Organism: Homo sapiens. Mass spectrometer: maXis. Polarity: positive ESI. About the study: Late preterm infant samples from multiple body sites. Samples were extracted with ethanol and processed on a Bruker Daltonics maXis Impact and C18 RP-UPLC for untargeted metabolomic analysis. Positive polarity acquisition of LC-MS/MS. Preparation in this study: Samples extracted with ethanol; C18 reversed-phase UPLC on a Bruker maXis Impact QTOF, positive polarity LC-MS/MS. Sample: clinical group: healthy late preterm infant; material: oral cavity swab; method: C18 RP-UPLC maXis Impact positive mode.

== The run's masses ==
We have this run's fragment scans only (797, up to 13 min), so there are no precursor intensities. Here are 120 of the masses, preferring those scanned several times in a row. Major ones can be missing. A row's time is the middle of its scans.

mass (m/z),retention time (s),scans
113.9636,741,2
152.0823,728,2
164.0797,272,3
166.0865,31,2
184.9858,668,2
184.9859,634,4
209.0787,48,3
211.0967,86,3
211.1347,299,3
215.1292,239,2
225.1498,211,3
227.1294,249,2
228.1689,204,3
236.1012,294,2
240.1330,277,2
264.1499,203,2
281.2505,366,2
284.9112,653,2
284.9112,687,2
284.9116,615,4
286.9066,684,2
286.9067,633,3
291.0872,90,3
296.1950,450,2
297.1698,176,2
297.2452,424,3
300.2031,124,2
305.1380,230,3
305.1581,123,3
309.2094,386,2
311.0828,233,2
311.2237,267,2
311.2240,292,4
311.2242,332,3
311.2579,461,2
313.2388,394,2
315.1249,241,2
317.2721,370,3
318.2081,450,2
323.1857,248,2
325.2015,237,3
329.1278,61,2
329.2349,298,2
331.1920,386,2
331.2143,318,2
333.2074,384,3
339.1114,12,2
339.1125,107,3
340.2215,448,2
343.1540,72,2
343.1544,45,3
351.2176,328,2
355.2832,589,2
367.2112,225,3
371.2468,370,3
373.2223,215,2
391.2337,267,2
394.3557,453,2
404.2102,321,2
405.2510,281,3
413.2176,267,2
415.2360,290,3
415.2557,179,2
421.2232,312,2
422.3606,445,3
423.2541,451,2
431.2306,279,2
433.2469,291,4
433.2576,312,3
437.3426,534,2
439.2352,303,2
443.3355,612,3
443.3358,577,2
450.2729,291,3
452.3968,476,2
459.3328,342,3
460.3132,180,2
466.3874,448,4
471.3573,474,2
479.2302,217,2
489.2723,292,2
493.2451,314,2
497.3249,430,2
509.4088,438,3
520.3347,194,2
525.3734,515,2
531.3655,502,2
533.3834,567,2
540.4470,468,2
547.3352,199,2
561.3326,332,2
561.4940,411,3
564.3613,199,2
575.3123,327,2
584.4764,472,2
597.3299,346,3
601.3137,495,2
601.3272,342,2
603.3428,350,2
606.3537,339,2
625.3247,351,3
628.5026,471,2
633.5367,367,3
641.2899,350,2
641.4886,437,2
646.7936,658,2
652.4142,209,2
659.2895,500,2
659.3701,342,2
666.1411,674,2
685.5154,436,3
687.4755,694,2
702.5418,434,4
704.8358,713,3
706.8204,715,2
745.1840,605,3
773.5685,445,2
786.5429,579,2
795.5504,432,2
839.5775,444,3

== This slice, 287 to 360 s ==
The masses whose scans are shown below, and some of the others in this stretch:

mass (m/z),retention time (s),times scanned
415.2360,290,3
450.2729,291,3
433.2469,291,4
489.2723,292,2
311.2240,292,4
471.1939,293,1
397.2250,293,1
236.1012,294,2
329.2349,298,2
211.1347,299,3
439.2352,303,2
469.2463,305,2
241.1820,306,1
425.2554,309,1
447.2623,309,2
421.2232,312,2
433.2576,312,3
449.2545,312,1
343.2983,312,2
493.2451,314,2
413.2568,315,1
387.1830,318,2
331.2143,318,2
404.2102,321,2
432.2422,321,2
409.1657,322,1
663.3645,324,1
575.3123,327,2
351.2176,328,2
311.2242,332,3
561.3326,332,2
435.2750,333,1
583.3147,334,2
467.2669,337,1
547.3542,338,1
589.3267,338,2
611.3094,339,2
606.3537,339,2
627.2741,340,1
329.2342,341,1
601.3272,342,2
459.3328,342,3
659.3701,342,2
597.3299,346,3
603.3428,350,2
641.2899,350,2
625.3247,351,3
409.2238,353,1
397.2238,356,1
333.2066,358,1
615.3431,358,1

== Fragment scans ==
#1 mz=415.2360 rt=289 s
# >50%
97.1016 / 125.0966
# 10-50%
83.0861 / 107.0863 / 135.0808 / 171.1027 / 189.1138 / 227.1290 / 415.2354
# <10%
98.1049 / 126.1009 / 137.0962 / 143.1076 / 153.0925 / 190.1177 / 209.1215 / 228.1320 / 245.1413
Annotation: Tentative composition C21H35O8+.
Annotated peaks: 83.0861 C6H11+; 97.1016 C7H13+; 107.0863 C8H11+; 125.0966 C8H13O+; 135.0808 C9H11O+; 137.0962 C9H13O+; 143.1076 C8H15O2+; 153.0925 C9H13O2+; 171.1027 C9H15O3+; 189.1138 C9H17O4+; 227.1290 C12H19O4+; 245.1413 C12H21O5+; 415.2354 precursor

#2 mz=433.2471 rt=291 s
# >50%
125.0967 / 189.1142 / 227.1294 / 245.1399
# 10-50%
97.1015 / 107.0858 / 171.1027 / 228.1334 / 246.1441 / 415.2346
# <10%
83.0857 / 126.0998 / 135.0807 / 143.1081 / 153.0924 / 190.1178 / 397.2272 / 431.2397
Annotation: Reads as magnesium adduct ion (MgC18H39N3O5S+).

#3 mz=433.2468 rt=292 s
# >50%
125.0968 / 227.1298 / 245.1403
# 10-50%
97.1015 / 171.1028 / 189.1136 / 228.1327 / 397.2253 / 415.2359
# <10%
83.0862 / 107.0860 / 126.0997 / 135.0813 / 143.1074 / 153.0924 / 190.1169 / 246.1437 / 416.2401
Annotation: Reads as magnesium adduct ion (MgC18H39N3O5S+).

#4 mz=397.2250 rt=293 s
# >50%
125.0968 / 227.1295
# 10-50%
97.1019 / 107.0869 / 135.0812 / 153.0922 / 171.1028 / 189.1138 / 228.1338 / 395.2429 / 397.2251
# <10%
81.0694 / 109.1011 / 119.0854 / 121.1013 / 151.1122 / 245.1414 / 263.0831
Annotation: Small ions: 107.0869 C8H11+, 97.1019 C7H13+. Ranked ion formulas (unconfirmed): C21H33O7+ 0.29. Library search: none.

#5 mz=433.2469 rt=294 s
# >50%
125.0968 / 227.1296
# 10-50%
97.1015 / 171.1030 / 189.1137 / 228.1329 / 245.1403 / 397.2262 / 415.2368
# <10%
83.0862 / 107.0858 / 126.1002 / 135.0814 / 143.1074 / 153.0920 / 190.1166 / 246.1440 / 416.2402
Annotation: Reads as magnesium adduct ion (MgC18H39N3O5S+).

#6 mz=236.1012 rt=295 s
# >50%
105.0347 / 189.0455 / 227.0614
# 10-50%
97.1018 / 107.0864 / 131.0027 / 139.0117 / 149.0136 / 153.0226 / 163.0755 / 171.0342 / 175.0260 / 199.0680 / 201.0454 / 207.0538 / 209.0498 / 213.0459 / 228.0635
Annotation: Small ions: 107.0864 C8H11+, 97.1018 C7H13+. No formula scored well. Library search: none.

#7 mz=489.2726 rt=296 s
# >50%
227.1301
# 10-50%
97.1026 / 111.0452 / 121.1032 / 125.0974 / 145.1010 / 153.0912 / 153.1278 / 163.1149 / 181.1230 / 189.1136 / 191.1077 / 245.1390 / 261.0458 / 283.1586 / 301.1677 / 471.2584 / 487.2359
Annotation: Tentative composition C24H41O10+.
Annotated peaks: 97.1026 C7H13+; 111.0452 C6H7O2+; 121.1032 C9H13+; 125.0974 C8H13O+; 145.1010 C11H13+; 153.0912 C9H13O2+; 153.1278 C10H17O+; 181.1230 C11H17O2+; 189.1136 C9H17O4+; 191.1077 C12H15O2+; 227.1301 C12H19O4+; 245.1390 C12H21O5+; 301.1677 C15H25O6+; 471.2584 C24H39O9+ (loss of H2O)

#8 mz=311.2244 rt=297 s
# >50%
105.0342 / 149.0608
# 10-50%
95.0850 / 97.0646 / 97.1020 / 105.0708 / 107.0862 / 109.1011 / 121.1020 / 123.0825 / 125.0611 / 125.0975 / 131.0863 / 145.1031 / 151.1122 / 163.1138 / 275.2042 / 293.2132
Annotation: Tentative composition C18H31O4+.
Annotated peaks: 95.0850 C7H11+; 97.0646 C6H9O+; 97.1020 C7H13+; 105.0342 C7H5O+; 105.0708 C8H9+; 107.0862 C8H11+; 109.1011 C8H13+; 121.1020 C9H13+; 123.0825 C8H11O+; 125.0611 C7H9O2+; 125.0975 C8H13O+; 131.0863 C10H11+; 145.1031 C11H13+; 149.0608 C9H9O2+; 151.1122 C10H15O+; 163.1138 C11H15O+; 275.2042 C18H27O2+ (loss of 2 H2O); 293.2132 C18H29O3+ (loss of H2O)

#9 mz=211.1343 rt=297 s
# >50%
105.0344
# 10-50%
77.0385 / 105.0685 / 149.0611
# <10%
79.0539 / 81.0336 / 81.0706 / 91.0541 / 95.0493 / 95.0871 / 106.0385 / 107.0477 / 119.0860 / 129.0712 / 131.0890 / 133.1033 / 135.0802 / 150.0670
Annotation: Likely formula C12H18O3 ([M+H]+, ion C12H19O3+).
Annotated peaks: 77.0385 C6H5+; 79.0539 C6H7+; 81.0336 C5H5O+; 81.0706 C6H9+; 91.0541 C7H7+; 95.0493 C6H7O+; 95.0871 C7H11+; 105.0344 C7H5O+; 105.0685 C8H9+; 107.0477 C7H7O+; 119.0860 C9H11+ (loss of C3H8O3); 129.0712 C10H9+; 133.1033 C10H13+ (loss of C2H6O3); 135.0802 C9H11O+ (loss of C3H8O2); 149.0611 C9H9O2+

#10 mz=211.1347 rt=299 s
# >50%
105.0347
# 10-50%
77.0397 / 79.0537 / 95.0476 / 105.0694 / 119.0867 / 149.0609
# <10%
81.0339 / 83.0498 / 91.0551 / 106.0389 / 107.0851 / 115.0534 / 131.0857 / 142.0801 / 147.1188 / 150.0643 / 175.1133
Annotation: Likely formula C12H18O3 ([M+H]+, ion C12H19O3+). A better scan would help confirm this.
Annotated peaks: 77.0397 C6H5+; 79.0537 C6H7+; 81.0339 C5H5O+; 83.0498 C5H7O+; 91.0551 C7H7+; 95.0476 C6H7O+; 105.0347 C7H5O+; 105.0694 C8H9+; 107.0851 C8H11+; 115.0534 C9H7+; 119.0867 C9H11+ (loss of C3H8O3); 131.0857 C10H11+; 147.1188 C11H15+ (loss of CH2O2 + H2O); 149.0609 C9H9O2+; 175.1133 C12H15O+ (loss of 2 H2O)

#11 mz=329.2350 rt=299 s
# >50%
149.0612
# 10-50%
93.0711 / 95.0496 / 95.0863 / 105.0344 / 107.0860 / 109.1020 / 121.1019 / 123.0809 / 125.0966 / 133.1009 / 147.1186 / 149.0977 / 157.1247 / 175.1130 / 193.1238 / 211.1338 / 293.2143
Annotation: Tentatively the lipid FA 18:2;O3 (C18H32O5, [M+H]+).
Annotated peaks: 93.0711 C7H9+; 95.0496 C6H7O+; 95.0863 C7H11+; 105.0344 C7H5O+; 107.0860 C8H11+; 109.1020 C8H13+; 121.1019 C9H13+; 123.0809 C8H11O+; 125.0966 C8H13O+; 133.1009 C10H13+; 147.1186 C11H15+; 149.0612 C9H9O2+; 149.0977 C10H13O+; 175.1130 C12H15O+; 211.1338 C12H19O3+; 293.2143 C18H29O3+ (loss of 2 H2O)

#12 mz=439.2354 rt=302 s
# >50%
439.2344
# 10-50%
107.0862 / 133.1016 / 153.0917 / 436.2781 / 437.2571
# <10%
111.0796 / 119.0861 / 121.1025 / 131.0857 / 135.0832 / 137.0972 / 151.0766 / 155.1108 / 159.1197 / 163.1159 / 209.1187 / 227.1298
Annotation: Small ions: 121.1025 C9H13+. No formula scored well. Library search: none.

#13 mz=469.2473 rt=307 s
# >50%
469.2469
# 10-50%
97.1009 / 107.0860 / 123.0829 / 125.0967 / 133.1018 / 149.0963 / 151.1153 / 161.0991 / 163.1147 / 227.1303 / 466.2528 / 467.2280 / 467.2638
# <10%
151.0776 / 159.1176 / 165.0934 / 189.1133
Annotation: Tentative composition C22H38NaO9+. Another ion of the same compound would help confirm this.
Annotated peaks: 97.1009 C7H13+; 107.0860 C8H11+; 125.0967 C8H13O+; 133.1018 C10H13+; 149.0963 C10H13O+; 159.1176 C12H15+; 189.1133 C9H17O4+; 227.1303 C12H19O4+; 469.2469 precursor

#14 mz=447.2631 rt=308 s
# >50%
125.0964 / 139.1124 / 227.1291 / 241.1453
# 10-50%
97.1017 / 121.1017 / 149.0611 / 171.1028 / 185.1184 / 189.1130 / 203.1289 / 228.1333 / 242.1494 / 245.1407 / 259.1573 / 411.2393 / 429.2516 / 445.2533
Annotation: Tentative composition C22H39O9+.
Annotated peaks: 97.1017 C7H13+; 121.1017 C9H13+; 125.0964 C8H13O+; 139.1124 C9H15O+; 149.0611 C9H9O2+; 171.1028 C9H15O3+; 185.1184 C10H17O3+; 189.1130 C9H17O4+; 203.1289 C10H19O4+; 227.1291 C12H19O4+; 241.1453 C13H21O4+; 245.1407 C12H21O5+; 259.1573 C13H23O5+; 411.2393 C22H35O7+ (loss of 2 H2O); 429.2516 C22H37O8+ (loss of H2O)

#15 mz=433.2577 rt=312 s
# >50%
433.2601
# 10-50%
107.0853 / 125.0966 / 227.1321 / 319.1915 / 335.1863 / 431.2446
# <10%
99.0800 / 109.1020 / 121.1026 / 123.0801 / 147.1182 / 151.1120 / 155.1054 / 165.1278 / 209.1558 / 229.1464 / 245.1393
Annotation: Small ions: 121.1026 C9H13+, 109.1020 C8H13+. No formula scored well. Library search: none.

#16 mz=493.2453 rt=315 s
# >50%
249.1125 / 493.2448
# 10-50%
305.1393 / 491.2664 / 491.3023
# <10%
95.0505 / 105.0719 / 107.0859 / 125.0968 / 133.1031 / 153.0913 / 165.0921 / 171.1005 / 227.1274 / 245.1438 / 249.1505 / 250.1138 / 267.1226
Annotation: Likely formula C24H38O9 ([M+Na]+, ion C24H38NaO9+). A better scan would help confirm this.
Annotated peaks: 95.0505 C6H7O+; 105.0719 C8H9+; 107.0859 C8H11+; 125.0968 C8H13O+; 133.1031 C10H13+; 153.0913 C9H13O2+; 165.0921 C10H13O2+; 249.1505 C15H21O3+; 493.2448 precursor

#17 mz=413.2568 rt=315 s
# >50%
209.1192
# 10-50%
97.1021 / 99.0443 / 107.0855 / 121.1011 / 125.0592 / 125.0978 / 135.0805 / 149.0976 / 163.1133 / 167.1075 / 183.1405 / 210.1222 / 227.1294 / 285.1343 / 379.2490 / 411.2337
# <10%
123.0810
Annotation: Small ions: 97.1021 C7H13+. Ranked ion formulas (unconfirmed): C22H37O7+ 0.26. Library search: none.

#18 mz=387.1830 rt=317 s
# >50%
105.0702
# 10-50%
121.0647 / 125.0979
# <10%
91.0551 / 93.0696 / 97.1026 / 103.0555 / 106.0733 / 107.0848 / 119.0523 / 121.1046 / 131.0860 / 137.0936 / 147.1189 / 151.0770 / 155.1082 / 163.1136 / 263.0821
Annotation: Tentatively Cc1ccc(C2OC3COC(c4ccc(C)cc4)OC3C(C(O)CO)O2)cc1 (C22H26O6, [M+H]+).
Candidates for C22H26O6 [M+H]+, with the chance of each: Cc1ccc(C2OC3COC(c4ccc(C)cc4)OC3C(C(O)CO)O2)cc1: 0.68; not listed: 0.32
Annotated peaks: 91.0551 C7H7+; 93.0696 C7H9+; 97.1026 C7H13+; 103.0555 C8H7+; 105.0702 C8H9+; 107.0848 C8H11+; 121.0647 C8H9O+; 125.0979 C8H13O+; 131.0860 C10H11+; 147.1189 C11H15+; 151.0770 C9H11O2+; 155.1082 C9H15O2+; 163.1136 C11H15O+

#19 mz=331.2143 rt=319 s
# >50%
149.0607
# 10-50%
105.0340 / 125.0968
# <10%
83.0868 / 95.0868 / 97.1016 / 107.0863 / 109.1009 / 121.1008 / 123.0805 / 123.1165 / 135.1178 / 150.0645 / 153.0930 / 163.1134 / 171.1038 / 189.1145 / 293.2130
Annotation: Small ions: 107.0863 C8H11+, 97.1016 C7H13+, 83.0868 C6H11+. Ranked ion formulas (unconfirmed): C17H31O6+ 0.22. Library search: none.

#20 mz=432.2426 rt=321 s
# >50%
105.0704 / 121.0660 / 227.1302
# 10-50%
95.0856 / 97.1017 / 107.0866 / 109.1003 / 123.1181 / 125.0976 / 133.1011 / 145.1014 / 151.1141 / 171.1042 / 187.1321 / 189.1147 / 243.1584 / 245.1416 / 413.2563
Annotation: The ion is C24H34NO6+. A better scan would help confirm this.
Annotated peaks: 95.0856 C7H11+; 97.1017 C7H13+; 105.0704 C8H9+; 107.0866 C8H11+; 109.1003 C8H13+; 121.0660 C8H9O+; 123.1181 C9H15+; 125.0976 C8H13O+; 133.1011 C10H13+; 145.1014 C11H13+; 187.1321 C10H19O3+; 243.1584 C13H23O4+

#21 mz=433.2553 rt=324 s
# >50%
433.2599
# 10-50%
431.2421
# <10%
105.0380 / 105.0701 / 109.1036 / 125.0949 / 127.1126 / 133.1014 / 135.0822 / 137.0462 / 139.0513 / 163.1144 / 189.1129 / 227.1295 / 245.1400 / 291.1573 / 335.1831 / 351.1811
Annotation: No formula scored well. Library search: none.

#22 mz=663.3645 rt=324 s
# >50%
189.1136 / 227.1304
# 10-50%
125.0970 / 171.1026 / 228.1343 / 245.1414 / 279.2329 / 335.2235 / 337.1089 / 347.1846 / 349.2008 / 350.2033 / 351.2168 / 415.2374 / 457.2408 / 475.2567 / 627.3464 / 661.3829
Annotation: Precursor loses 2 H2O to 627.3464. Ranked ion formulas (unconfirmed): C32H55O14+ 0.27; C38H51N2O8+ 0.15. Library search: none.

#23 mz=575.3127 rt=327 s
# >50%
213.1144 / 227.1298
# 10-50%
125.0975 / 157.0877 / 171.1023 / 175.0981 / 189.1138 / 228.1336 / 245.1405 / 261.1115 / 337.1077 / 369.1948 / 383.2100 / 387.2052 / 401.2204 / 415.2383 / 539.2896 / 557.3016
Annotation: Tentative composition C28H47O12+.
Annotated peaks: 125.0975 C8H13O+; 157.0877 C8H13O3+; 171.1023 C9H15O3+; 175.0981 C8H15O4+; 189.1138 C9H17O4+; 213.1144 C11H17O4+; 227.1298 C12H19O4+; 245.1405 C12H21O5+; 261.1115 C15H17O4+; 369.1948 C19H29O7+; 383.2100 C20H31O7+; 387.2052 C19H31O8+; 401.2204 C20H33O8+; 415.2383 C21H35O8+; 539.2896 C28H43O10+ (loss of 2 H2O); 557.3016 C28H45O11+ (loss of H2O)

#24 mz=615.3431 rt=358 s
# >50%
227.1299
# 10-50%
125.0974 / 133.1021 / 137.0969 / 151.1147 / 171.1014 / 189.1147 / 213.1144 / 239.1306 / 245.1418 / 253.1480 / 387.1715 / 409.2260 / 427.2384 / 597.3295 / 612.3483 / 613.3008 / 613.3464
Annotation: Precursor loses H2O to 597.3295. No formula scored well. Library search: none.

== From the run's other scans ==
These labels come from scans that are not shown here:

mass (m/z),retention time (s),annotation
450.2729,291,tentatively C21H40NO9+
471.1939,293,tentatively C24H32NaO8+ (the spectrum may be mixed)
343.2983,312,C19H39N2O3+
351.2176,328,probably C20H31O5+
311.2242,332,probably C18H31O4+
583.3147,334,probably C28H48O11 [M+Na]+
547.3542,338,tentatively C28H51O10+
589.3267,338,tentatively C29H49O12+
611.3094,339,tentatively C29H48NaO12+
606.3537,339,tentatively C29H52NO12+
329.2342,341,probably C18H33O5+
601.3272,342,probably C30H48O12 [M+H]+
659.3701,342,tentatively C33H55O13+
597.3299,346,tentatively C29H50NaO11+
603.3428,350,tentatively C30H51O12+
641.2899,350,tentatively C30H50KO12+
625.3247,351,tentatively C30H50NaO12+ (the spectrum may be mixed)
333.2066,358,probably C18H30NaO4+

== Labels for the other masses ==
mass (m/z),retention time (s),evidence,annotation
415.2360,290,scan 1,tentatively C21H35O8+
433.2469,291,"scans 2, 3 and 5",probably a magnesium adduct ion
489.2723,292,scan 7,tentatively C24H41O10+
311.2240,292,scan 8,tentatively C18H31O4+
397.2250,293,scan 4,not assigned
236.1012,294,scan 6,not assigned
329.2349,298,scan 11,"tentatively FA 18:2;O3, C18H32O5 [M+H]+"
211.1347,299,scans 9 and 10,probably C12H18O3 [M+H]+
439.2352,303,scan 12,not assigned
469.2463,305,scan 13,tentatively C22H38NaO9+
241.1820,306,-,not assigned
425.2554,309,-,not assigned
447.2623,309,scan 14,tentatively C22H39O9+
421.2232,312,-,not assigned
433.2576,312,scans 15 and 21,not assigned
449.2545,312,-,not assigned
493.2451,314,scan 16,probably C24H38O9 [M+Na]+
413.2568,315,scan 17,not assigned
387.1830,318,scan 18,"tentatively Cc1ccc(C2OC3COC(c4ccc(C)cc4)OC3C(C(O)CO)O2)cc1, C22H26O6 [M+H]+"
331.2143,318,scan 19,not assigned
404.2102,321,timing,probably [M+NH4]+ of the molecule that gives 387.1830 (C22H26O6)
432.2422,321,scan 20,probably C24H34NO6+
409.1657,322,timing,probably [M+Na]+ of the molecule that gives 387.1830 (C22H26O6)
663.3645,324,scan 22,not assigned
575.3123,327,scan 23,tentatively C28H47O12+
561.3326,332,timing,probably [M+H]+ of the molecule that gives 583.3147 (C28H48O11)
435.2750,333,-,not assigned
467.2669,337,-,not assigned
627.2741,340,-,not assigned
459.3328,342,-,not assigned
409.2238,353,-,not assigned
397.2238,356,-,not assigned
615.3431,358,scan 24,not assigned

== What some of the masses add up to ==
- At 318 s, 3 masses probably come from one molecule, tentatively Cc1ccc(C2OC3COC(c4ccc(C)cc4)OC3C(C(O)CO)O2)cc1 (C22H26O6): 387.1830 [M+H]+, 409.1657 [M+Na]+ and 404.2102 [M+NH4]+.
- At 334 s, 2 masses probably come from one molecule, C28H48O11: 583.3147 [M+Na]+ and 561.3326 [M+H]+.